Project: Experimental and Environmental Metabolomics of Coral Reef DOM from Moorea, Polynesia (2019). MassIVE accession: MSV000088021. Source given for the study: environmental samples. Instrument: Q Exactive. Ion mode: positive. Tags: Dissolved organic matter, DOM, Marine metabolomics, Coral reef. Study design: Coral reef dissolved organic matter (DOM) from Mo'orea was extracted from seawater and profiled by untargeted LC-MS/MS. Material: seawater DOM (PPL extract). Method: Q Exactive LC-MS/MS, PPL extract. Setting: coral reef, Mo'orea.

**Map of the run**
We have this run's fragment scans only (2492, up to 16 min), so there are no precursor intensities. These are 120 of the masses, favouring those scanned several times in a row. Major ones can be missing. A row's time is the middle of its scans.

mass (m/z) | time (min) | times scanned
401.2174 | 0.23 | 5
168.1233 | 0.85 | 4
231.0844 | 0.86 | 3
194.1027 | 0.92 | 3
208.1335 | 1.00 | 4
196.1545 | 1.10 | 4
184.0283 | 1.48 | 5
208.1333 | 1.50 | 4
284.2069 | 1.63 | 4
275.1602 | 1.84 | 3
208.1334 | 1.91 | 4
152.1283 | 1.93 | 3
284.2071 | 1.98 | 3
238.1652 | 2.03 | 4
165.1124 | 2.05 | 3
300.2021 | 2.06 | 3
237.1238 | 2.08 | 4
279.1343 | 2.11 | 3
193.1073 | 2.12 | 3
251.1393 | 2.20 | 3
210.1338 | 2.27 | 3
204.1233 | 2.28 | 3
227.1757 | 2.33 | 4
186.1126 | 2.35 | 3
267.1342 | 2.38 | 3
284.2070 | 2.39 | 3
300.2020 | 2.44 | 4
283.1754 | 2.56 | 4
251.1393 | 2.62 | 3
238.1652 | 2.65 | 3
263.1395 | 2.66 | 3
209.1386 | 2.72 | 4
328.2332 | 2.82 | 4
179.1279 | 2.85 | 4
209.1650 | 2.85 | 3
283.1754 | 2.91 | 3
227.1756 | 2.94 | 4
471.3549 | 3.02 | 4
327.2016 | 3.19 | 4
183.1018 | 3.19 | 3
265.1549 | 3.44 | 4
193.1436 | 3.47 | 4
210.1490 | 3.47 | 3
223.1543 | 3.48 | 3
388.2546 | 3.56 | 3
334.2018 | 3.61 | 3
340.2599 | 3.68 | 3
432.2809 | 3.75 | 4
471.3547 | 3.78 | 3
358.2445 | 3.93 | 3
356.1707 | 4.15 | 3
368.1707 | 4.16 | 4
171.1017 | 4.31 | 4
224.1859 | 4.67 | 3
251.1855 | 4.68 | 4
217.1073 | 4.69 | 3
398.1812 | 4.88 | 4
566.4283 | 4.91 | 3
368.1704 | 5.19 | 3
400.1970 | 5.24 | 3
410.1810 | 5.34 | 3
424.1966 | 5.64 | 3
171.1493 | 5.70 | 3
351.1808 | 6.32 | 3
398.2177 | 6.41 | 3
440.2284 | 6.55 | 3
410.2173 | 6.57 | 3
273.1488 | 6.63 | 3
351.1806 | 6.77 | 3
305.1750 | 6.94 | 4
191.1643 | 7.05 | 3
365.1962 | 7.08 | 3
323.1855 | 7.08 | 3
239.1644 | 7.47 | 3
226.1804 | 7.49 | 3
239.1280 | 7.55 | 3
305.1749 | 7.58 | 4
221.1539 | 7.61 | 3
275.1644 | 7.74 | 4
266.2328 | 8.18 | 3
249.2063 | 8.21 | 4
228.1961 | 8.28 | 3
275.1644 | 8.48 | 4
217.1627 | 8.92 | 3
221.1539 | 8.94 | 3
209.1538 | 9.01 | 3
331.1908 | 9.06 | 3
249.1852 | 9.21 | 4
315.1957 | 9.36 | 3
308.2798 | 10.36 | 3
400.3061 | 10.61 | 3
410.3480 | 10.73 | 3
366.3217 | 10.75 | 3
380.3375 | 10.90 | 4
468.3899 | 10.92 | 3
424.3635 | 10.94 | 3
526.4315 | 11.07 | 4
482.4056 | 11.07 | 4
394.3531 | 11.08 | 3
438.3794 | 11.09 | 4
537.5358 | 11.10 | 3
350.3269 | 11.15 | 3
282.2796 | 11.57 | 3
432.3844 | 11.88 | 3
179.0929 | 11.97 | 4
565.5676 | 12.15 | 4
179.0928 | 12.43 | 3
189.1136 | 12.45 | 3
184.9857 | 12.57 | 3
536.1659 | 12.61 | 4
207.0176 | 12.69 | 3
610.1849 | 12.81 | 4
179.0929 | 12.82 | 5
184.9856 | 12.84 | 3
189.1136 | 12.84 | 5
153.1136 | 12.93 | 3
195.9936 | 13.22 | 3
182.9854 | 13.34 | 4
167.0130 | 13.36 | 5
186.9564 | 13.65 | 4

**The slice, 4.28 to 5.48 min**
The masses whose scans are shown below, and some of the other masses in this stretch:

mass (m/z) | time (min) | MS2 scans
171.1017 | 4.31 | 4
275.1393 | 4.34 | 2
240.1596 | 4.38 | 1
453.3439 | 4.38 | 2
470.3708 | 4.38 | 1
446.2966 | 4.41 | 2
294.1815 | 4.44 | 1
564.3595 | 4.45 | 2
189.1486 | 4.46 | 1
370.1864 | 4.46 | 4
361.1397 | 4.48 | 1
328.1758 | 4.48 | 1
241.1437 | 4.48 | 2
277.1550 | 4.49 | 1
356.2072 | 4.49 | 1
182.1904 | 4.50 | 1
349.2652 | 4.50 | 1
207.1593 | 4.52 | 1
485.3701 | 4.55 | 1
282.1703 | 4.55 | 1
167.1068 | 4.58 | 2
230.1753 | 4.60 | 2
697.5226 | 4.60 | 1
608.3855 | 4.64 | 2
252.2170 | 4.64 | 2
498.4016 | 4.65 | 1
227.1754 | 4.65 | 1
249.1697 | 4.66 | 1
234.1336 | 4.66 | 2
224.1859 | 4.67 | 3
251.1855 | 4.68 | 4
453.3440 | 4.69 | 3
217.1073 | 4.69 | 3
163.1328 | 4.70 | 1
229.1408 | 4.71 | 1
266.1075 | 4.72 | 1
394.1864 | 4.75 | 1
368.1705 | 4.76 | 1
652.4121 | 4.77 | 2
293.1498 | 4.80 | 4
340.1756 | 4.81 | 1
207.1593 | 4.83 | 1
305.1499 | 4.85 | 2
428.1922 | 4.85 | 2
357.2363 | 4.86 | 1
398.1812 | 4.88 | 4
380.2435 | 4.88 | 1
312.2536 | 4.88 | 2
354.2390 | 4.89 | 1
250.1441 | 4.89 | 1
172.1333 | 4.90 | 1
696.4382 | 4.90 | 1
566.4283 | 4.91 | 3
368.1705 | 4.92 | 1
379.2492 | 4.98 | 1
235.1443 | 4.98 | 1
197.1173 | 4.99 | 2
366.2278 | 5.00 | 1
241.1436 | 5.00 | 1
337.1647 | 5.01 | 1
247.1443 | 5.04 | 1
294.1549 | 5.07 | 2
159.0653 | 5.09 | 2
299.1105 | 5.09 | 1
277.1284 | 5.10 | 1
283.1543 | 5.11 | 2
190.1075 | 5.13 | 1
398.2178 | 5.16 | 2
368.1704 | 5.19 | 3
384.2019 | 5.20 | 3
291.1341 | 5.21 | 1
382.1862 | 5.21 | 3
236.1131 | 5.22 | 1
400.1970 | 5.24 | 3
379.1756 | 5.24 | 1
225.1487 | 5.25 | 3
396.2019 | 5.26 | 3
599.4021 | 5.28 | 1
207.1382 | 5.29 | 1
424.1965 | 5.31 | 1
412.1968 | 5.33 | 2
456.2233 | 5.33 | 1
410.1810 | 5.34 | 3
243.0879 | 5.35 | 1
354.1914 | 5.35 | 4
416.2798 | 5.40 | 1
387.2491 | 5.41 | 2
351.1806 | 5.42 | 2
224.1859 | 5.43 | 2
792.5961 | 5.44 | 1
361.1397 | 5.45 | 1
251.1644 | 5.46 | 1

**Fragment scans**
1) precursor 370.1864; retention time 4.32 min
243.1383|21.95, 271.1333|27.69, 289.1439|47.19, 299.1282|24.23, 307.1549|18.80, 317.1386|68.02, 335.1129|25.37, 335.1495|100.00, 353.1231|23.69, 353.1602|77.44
Assigned product ions: 353.1602 C18H25O7+, 335.1495 C18H23O6+. C18H28NO7+; most likely C18H24O7 as [M+NH4]+. No structure assigned.

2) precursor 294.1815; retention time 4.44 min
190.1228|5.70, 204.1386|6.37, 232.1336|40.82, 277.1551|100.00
Assigned product ions: 277.1551 C15H21N2O3+, 232.1336 C14H18NO2+, 204.1386 C13H18NO+. Composition C15H24N3O3+; not identified further.

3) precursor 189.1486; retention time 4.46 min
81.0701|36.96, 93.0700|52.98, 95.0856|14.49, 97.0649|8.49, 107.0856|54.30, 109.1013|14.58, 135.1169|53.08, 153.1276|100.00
Assigned ions: 153.1276 C10H17O+, 135.1169 C10H15+, 109.1013 C8H13+, 107.0856 C8H11+, 93.0700 C7H9+, 81.0701 C6H9+. C10H21O3+; most likely C10H20O3 as [M+H]+. No structure assigned.
Candidates for C10H20O3 [M+H]+, with the chance of each: 0.04 p-Menthane-1,2,8-triol, CC(C)(O)C1CCC(C)(O)C(O)C1; 0.04 2,6-Dimethyl-7-octene-2,3,6-triol, C=CC(C)(O)CCC(O)C(C)(C)O; 0.03 p-menthane-2,8,9-triol, CC1CCC(C(C)(O)CO)CC1O; 0.89 something else

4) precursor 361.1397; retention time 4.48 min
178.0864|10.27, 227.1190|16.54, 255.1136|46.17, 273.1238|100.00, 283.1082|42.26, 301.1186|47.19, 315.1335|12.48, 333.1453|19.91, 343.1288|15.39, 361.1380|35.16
C18H21N2O6+; most likely C18H20N2O6 as [M+H]+. No structure assigned.
Candidates for C18H20N2O6 [M+H]+, with the chance of each: 0.09 CC1=C(CCC(=O)O)C(=Cc2[nH]c(C=O)c(C)c2CCC(=O)O)NC1=O (in silico); 0.03 Cc1c(-c2[nH]c(C=O)c(CCC(=O)O)c2C)[nH]c(C=O)c1CCC(=O)O (in silico); 0.03 Cc1c(C=O)[nH]c(-c2[nH]c(C=O)c(C)c2CCC(=O)O)c1CCC(=O)O (in silico); 0.85 something else

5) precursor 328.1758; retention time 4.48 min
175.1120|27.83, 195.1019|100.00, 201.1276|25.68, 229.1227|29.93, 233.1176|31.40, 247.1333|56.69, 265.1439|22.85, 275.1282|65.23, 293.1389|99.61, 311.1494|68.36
Fragment formulas: 311.1494 C16H23O6+, 293.1389 C16H21O5+, 275.1282 C16H19O4+, 195.1019 C11H15O3+. C16H26NO6+; most likely C16H22O6 as [M+NH4]+. No structure assigned.

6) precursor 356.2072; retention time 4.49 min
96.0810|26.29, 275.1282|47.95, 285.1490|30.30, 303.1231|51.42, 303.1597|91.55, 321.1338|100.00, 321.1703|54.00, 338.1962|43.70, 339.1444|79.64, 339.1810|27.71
Fragments: 321.1703 C18H25O5+, 303.1597 C18H23O4+, 275.1282 C16H19O4+. Composition C18H30NO6+; not identified further.

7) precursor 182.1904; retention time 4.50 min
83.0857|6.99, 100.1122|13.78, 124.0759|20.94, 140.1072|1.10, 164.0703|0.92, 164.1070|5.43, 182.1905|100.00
Fragments: 100.1122 C6H14N+, 83.0857 C6H11+. Composition C12H24N+; not identified further.

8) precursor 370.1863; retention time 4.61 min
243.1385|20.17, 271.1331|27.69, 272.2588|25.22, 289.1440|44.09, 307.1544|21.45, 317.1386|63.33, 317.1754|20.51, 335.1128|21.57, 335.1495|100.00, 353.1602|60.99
Assigned ions: 353.1602 C18H25O7+, 335.1495 C18H23O6+, 317.1386 C18H21O5+. C18H28NO7+; most likely C18H24O7 as [M+NH4]+. No structure assigned.

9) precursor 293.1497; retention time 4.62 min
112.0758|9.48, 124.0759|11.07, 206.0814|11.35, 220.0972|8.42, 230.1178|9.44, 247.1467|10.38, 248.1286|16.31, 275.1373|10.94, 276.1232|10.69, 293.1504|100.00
Peaks explained: 276.1232 C15H18NO4+, 248.1286 C14H18NO3+, 206.0814 C11H12NO3+, 124.0759 C7H10NO+. Composition C15H21N2O4+; not identified further.
Candidates for C15H20N2O4 [M+H]+, with the chance of each: 0.11 Bripiodionen, CC(C)C1OC(=C2C(=O)C(CC(N)=O)N=C2O)C=CC1C; 0.08 Epiderstatin, CC1CC(C)C(O)=NC1=CC(=O)CC1CC(=O)N=C(O)C1; 0.81 something else

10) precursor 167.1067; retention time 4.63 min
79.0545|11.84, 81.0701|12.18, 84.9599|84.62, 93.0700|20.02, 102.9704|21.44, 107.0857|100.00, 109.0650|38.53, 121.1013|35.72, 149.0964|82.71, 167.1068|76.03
Composition C10H15O2+; not identified further.

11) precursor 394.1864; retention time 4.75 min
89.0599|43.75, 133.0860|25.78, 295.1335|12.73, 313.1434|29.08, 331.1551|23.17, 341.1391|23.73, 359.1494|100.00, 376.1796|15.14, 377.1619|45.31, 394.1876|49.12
Assigned product ions: 359.1494 C20H23O6+, 89.0599 C4H9O2+. C20H28NO7+; most likely C20H24O7 as [M+NH4]+. No structure assigned.

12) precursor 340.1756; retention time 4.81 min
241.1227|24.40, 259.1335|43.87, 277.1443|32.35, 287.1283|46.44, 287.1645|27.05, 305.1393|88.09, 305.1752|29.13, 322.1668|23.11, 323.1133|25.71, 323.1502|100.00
Assigned product ions: 323.1502 C17H23O6+, 305.1393 C17H21O5+, 287.1283 C17H19O4+. Composition C17H26NO6+; not identified further.

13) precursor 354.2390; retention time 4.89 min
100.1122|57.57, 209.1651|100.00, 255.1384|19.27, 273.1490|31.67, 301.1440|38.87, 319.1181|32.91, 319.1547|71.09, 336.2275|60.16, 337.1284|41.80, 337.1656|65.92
Best ion formula, uncertain: C18H32N3O4+. This spectrum alone may not be enough to confirm it.

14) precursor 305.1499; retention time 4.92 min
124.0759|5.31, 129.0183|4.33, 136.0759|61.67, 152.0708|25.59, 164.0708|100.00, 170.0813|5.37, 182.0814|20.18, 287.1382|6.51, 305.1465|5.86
Assigned product ions: 182.0814 C9H12NO3+, 170.0813 C8H12NO3+, 164.0708 C9H10NO2+, 152.0708 C8H10NO2+, 136.0759 C8H10NO+, 124.0759 C7H10NO+. Composition C16H21N2O4+; not identified further. Class: Pyridines and derivatives.

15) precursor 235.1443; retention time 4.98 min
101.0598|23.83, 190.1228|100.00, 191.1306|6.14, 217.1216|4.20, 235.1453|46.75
Assigned ions: 190.1228 C12H16NO+, 101.0598 C5H9O2+. C13H19N2O2+; most likely C13H18N2O2 as [M+H]+. No structure assigned.

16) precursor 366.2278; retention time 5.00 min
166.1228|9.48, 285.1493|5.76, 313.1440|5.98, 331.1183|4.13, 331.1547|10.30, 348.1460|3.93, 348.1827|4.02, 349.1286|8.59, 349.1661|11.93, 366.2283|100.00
Best ion formula, uncertain: C20H32NO5+. This ion alone may not settle the call.

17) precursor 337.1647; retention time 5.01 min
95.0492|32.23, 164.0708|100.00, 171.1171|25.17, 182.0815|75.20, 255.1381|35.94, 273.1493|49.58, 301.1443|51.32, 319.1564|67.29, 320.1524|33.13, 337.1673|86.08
Losses from the precursor: 2 H2O to 301.1443, CH2O2 + H2O to 273.1493. Low-mass fragments fit 171.1171 C13H15+, 95.0492 C6H7O+.

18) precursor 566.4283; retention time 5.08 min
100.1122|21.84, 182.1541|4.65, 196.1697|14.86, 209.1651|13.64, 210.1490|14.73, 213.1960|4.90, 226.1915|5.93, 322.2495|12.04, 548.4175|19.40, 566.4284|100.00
Fragments: 548.4175 C30H54N5O4+, 196.1697 C12H22NO+, 100.1122 C6H14N+. C30H56N5O5+; most likely C30H55N5O5 as [M+H]+. No structure assigned. Class: Lactams.

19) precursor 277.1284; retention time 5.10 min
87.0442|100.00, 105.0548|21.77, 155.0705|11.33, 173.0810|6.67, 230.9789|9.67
Fragment formulas: 173.0810 C8H13O4+, 155.0705 C8H11O3+, 105.0548 C4H9O3+, 87.0442 C4H7O2+. C12H21O7+; most likely C12H20O7 as [M+H]+. No structure assigned.
Candidates, with the chance of each: 0.43 3R-[3R-(3R-Hydroxybutyryloxy)-butyryloxy)buteric acid, CC(O)CC(=O)OC(C)CC(=O)OC(C)CC(=O)O as [M+H]+; 0.04 CC(O)CC(=O)OCC(O)C(O)COC(=O)CC(C)O as [M+H-H2O]+; 0.53 something else

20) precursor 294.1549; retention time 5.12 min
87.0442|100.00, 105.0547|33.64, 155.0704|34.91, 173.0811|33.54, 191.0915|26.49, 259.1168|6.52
Comes out with scan 19, and together they fit one molecule, C12H20O7, as [M+H]+ there and [M+NH4]+ here. Assigned product ions: 155.0704 C8H11O3+, 87.0442 C4H7O2+. [M+NH4]+ of C12H20O7; best candidate, uncertain: 3R-[3R-(3R-Hydroxybutyryloxy)-butyryloxy)buteric acid, CC(O)CC(=O)OC(C)CC(=O)OC(C)CC(=O)O. Class: Carboxylic acids and derivatives.
Candidates for C12H20O7 [M+NH4]+, with the chance of each: 0.70 3R-[3R-(3R-Hydroxybutyryloxy)-butyryloxy)buteric acid, CC(O)CC(=O)OC(C)CC(=O)OC(C)CC(=O)O; 0.30 something else

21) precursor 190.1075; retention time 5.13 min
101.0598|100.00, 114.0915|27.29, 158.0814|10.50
Fragment formulas: 158.0814 C7H12NO3+, 114.0915 C6H12NO+, 101.0598 C5H9O2+. Composition C8H16NO4+; not identified further.

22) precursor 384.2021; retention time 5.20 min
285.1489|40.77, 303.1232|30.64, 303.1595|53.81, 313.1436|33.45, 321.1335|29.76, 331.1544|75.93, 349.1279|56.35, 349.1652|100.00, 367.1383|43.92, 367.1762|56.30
Fragments: 349.1652 C19H25O6+, 331.1544 C19H23O5+. C19H30NO7+; most likely C19H26O7 as [M+NH4]+. No structure assigned.

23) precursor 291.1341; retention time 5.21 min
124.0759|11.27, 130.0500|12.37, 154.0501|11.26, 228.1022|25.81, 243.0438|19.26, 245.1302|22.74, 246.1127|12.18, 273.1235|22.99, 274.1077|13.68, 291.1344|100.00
Assigned ions: 273.1235 C15H17N2O3+, 228.1022 C14H14NO2+. Composition C15H19N2O4+; not identified further.

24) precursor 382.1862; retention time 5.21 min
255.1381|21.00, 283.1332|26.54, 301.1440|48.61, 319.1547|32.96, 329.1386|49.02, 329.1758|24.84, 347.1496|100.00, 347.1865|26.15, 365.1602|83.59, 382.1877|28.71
Fragment formulas: 365.1602 C19H25O7+, 347.1496 C19H23O6+, 329.1386 C19H21O5+. Composition C19H28NO7+; not identified further.

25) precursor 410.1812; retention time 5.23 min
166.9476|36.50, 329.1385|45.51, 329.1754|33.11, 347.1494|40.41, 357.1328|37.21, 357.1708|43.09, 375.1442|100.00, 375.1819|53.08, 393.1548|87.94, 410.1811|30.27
Assigned product ions: 393.1548 C20H25O8+, 375.1442 C20H23O7+, 347.1494 C19H23O6+, 329.1385 C19H21O5+. C20H28NO8+; most likely C20H24O8 as [M+NH4]+. No structure assigned.

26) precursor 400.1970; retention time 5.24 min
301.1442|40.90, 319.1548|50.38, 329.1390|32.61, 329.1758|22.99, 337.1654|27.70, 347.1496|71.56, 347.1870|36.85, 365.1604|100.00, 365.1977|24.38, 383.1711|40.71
C19H30NO8+; most likely C19H26O8 as [M+NH4]+. No structure assigned.

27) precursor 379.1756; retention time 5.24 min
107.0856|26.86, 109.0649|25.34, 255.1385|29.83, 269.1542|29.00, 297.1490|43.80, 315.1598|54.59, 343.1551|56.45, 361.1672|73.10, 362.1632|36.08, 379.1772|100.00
Peaks explained: 343.1551 C20H23O5+, 315.1598 C19H23O4+, 297.1490 C19H21O3+, 255.1385 C17H19O2+. C20H27O7+; most likely C20H26O7 as [M+H]+. No structure assigned.

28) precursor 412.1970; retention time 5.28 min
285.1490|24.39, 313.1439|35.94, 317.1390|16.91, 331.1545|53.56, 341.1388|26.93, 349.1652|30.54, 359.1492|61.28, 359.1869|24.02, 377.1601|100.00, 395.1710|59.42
Fragment formulas: 377.1601 C20H25O7+, 359.1492 C20H23O6+. C20H30NO8+; most likely C20H26O8 as [M+NH4]+. No structure assigned.

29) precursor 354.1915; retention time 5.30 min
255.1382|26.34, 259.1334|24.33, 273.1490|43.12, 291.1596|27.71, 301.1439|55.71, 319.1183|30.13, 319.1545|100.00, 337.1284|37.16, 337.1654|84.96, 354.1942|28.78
Peaks explained: 337.1654 C18H25O6+, 319.1545 C18H23O5+, 301.1439 C18H21O4+. Composition C18H28NO6+; not identified further.

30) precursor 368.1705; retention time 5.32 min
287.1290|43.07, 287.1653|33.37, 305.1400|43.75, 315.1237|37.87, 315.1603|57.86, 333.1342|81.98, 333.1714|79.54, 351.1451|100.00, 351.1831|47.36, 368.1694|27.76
Fragment formulas: 351.1451 C18H23O7+, 333.1342 C18H21O6+, 315.1237 C18H19O5+, 287.1290 C17H19O4+. C18H26NO7+; most likely C18H22O7 as [M+NH4]+. No structure assigned.

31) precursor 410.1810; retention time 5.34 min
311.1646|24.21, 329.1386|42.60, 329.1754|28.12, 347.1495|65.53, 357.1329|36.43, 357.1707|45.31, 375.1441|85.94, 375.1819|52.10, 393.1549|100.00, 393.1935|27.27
Assigned ions: 393.1549 C20H25O8+, 375.1441 C20H23O7+, 347.1495 C19H23O6+. C20H28NO8+; most likely C20H24O8 as [M+NH4]+. No structure assigned.

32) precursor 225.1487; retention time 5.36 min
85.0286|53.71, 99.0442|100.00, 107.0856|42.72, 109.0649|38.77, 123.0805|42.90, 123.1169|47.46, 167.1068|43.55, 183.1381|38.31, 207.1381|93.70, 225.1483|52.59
Assigned product ions: 207.1381 C13H19O2+, 99.0442 C5H7O2+, 85.0286 C4H5O2+. Composition C13H21O3+; not identified further.

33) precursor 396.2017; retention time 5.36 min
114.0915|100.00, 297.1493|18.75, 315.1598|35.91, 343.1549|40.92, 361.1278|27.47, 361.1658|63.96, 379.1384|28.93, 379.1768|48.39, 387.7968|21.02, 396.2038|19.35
Composition C20H30NO7+; not identified further.

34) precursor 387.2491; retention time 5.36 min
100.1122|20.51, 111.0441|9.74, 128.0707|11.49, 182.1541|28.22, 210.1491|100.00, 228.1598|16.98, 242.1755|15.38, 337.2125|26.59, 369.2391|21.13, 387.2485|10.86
Peaks explained: 369.2391 C19H33N2O5+, 337.2125 C18H29N2O4+, 210.1491 C12H20NO2+, 182.1541 C11H20NO+. C19H35N2O6+; most likely C19H34N2O6 as [M+H]+. No structure assigned.

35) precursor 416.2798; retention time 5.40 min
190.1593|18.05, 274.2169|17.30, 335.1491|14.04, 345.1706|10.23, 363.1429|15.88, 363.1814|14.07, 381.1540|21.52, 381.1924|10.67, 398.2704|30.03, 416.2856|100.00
Losses from the precursor: H2O to 398.2704.

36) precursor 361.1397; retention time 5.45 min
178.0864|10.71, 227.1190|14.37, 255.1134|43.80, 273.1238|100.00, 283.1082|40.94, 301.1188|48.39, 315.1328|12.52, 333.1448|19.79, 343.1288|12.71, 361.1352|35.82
Assigned ions: 301.1188 C16H17N2O4+, 273.1238 C15H17N2O3+, 255.1134 C15H15N2O2+. C18H21N2O6+; most likely C18H20N2O6 as [M+H]+. No structure assigned.
Candidates for C18H20N2O6 [M+H]+, with the chance of each: 0.09 CC1=C(CCC(=O)O)C(=Cc2[nH]c(C=O)c(C)c2CCC(=O)O)NC1=O (in silico); 0.03 Cc1c(-c2[nH]c(C=O)c(CCC(=O)O)c2C)[nH]c(C=O)c1CCC(=O)O (in silico); 0.03 Cc1c(C=O)[nH]c(-c2[nH]c(C=O)c(C)c2CCC(=O)O)c1CCC(=O)O (in silico); 0.85 something else

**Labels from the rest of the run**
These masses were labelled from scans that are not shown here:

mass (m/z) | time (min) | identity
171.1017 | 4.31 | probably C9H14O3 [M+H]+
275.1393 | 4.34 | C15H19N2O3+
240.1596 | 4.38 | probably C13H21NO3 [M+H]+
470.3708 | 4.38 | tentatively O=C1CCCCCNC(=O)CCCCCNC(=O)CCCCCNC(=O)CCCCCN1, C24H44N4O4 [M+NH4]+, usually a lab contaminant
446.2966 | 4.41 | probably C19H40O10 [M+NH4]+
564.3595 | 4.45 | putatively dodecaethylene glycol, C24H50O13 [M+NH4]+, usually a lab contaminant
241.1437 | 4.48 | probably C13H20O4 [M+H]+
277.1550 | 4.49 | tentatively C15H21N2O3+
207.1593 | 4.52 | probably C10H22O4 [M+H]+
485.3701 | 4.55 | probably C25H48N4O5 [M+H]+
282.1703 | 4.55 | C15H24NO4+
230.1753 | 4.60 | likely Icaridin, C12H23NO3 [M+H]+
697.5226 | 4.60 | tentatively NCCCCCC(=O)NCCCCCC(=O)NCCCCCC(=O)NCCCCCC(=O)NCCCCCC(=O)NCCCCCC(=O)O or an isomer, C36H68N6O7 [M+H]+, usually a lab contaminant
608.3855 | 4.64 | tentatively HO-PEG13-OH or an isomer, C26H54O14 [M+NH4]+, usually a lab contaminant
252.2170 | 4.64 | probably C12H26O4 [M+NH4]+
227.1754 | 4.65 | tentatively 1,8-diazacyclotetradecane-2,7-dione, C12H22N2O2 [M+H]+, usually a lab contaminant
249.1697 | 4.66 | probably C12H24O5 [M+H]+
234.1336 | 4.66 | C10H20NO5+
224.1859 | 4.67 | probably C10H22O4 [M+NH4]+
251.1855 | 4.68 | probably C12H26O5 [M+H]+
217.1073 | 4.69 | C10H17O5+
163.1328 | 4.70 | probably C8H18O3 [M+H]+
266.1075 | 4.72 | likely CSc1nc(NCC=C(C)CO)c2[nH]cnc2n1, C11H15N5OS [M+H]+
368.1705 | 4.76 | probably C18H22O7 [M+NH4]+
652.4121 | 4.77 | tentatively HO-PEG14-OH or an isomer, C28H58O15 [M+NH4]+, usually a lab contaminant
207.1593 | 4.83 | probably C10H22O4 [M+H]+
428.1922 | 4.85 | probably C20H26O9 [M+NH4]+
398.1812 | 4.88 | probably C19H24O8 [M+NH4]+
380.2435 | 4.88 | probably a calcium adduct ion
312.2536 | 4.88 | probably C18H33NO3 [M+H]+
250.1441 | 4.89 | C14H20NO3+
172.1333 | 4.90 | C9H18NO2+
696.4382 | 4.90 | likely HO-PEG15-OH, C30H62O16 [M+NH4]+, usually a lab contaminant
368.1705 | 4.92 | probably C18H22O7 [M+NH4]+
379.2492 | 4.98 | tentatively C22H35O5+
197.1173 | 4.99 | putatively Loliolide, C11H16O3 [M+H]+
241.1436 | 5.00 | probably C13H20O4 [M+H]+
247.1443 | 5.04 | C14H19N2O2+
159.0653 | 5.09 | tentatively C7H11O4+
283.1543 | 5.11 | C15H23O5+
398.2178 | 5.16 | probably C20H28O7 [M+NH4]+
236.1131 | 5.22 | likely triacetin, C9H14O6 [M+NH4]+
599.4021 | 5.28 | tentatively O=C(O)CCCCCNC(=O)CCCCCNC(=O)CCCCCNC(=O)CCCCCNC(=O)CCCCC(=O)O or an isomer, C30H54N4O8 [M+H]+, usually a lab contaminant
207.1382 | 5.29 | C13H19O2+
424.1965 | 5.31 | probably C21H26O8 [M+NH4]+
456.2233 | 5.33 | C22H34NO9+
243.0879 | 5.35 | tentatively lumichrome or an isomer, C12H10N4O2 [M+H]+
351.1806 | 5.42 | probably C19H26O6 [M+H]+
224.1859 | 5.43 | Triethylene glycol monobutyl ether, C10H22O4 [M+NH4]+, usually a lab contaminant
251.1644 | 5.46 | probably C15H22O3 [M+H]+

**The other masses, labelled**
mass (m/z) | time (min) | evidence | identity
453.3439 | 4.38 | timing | probably [M+H]+ of the molecule that gives 470.3708 (tentatively O=C1CCCCCNC(=O)CCCCCNC(=O)CCCCCNC(=O)CCCCCN1), usually a lab contaminant
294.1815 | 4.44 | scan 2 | C15H24N3O3+
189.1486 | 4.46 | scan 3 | probably C10H20O3 [M+H]+
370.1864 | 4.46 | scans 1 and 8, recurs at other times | probably C18H24O7 [M+NH4]+ (perhaps background, or a peak's tail)
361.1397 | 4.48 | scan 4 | probably C18H20N2O6 [M+H]+
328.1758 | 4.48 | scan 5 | probably C16H22O6 [M+NH4]+
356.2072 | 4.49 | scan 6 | C18H30NO6+
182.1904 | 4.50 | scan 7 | probably C12H24N+
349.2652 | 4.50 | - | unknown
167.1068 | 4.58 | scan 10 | C10H15O2+
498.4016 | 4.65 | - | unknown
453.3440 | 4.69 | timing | probably [2M+H]+ of the molecule that gives 227.1754 (tentatively 1,8-diazacyclotetradecane-2,7-dione), usually a lab contaminant
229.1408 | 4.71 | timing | probably [M+Na]+ of the molecule that gives 224.1859 (C10H22O4)
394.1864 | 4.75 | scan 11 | probably C20H24O7 [M+NH4]+
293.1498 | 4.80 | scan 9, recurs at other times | C15H21N2O4+ (perhaps background, or a peak's tail)
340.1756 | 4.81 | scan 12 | C17H26NO6+
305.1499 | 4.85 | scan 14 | C16H21N2O4+
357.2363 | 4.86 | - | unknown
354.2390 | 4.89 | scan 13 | tentatively C18H32N3O4+
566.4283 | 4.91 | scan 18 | probably C30H55N5O5 [M+H]+
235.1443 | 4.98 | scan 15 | probably C13H18N2O2 [M+H]+
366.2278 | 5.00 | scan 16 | tentatively C20H32NO5+
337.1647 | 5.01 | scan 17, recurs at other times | unknown (perhaps background, or a peak's tail)
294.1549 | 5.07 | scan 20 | tentatively 3R-[3R-(3R-Hydroxybutyryloxy)-butyryloxy)buteric acid, C12H20O7 [M+NH4]+
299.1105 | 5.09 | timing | probably [M+Na]+ of the molecule that gives 294.1549 (C12H20O7)
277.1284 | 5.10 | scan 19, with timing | probably [M+H]+ of the molecule that gives 294.1549 (C12H20O7)
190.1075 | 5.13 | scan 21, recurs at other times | C8H16NO4+ (perhaps background, or a peak's tail)
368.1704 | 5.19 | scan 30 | probably C18H22O7 [M+NH4]+
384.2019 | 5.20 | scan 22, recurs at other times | probably C19H26O7 [M+NH4]+ (perhaps background, or a peak's tail)
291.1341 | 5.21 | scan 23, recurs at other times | C15H19N2O4+ (perhaps background, or a peak's tail)
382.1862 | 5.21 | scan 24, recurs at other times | C19H28NO7+ (perhaps background, or a peak's tail)
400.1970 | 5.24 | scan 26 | probably C19H26O8 [M+NH4]+
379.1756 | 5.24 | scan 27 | probably C20H26O7 [M+H]+
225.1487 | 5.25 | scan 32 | C13H21O3+
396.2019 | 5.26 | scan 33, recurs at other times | C20H30NO7+ (perhaps background, or a peak's tail)
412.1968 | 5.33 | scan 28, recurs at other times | probably C20H26O8 [M+NH4]+ (perhaps background, or a peak's tail)
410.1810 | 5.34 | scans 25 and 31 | probably C20H24O8 [M+NH4]+
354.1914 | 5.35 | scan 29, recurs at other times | C18H28NO6+ (perhaps background, or a peak's tail)
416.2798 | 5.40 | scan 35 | unknown
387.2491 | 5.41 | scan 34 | probably C19H34N2O6 [M+H]+
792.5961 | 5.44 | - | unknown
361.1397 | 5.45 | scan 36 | probably C18H20N2O6 [M+H]+

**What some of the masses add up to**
- At 4.38 min, 2 masses probably come from one molecule, tentatively O=C1CCCCCNC(=O)CCCCCNC(=O)CCCCCNC(=O)CCCCCN1 (C24H44N4O4), usually a lab contaminant: 470.3708 [M+NH4]+ and 453.3439 [M+H]+.
- At 4.65 min, 2 masses probably come from one molecule, tentatively 1,8-diazacyclotetradecane-2,7-dione (C12H22N2O2), usually a lab contaminant: 227.1754 [M+H]+ and 453.3440 [2M+H]+.
- At 4.67 min, 2 masses probably come from one molecule, C10H22O4: 224.1859 [M+NH4]+ and 229.1408 [M+Na]+.
- At 5.07 min, 3 masses probably come from one molecule, tentatively 3R-[3R-(3R-Hydroxybutyryloxy)-butyryloxy)buteric acid (C12H20O7): 294.1549 [M+NH4]+, 277.1284 [M+H]+ and 299.1105 [M+Na]+.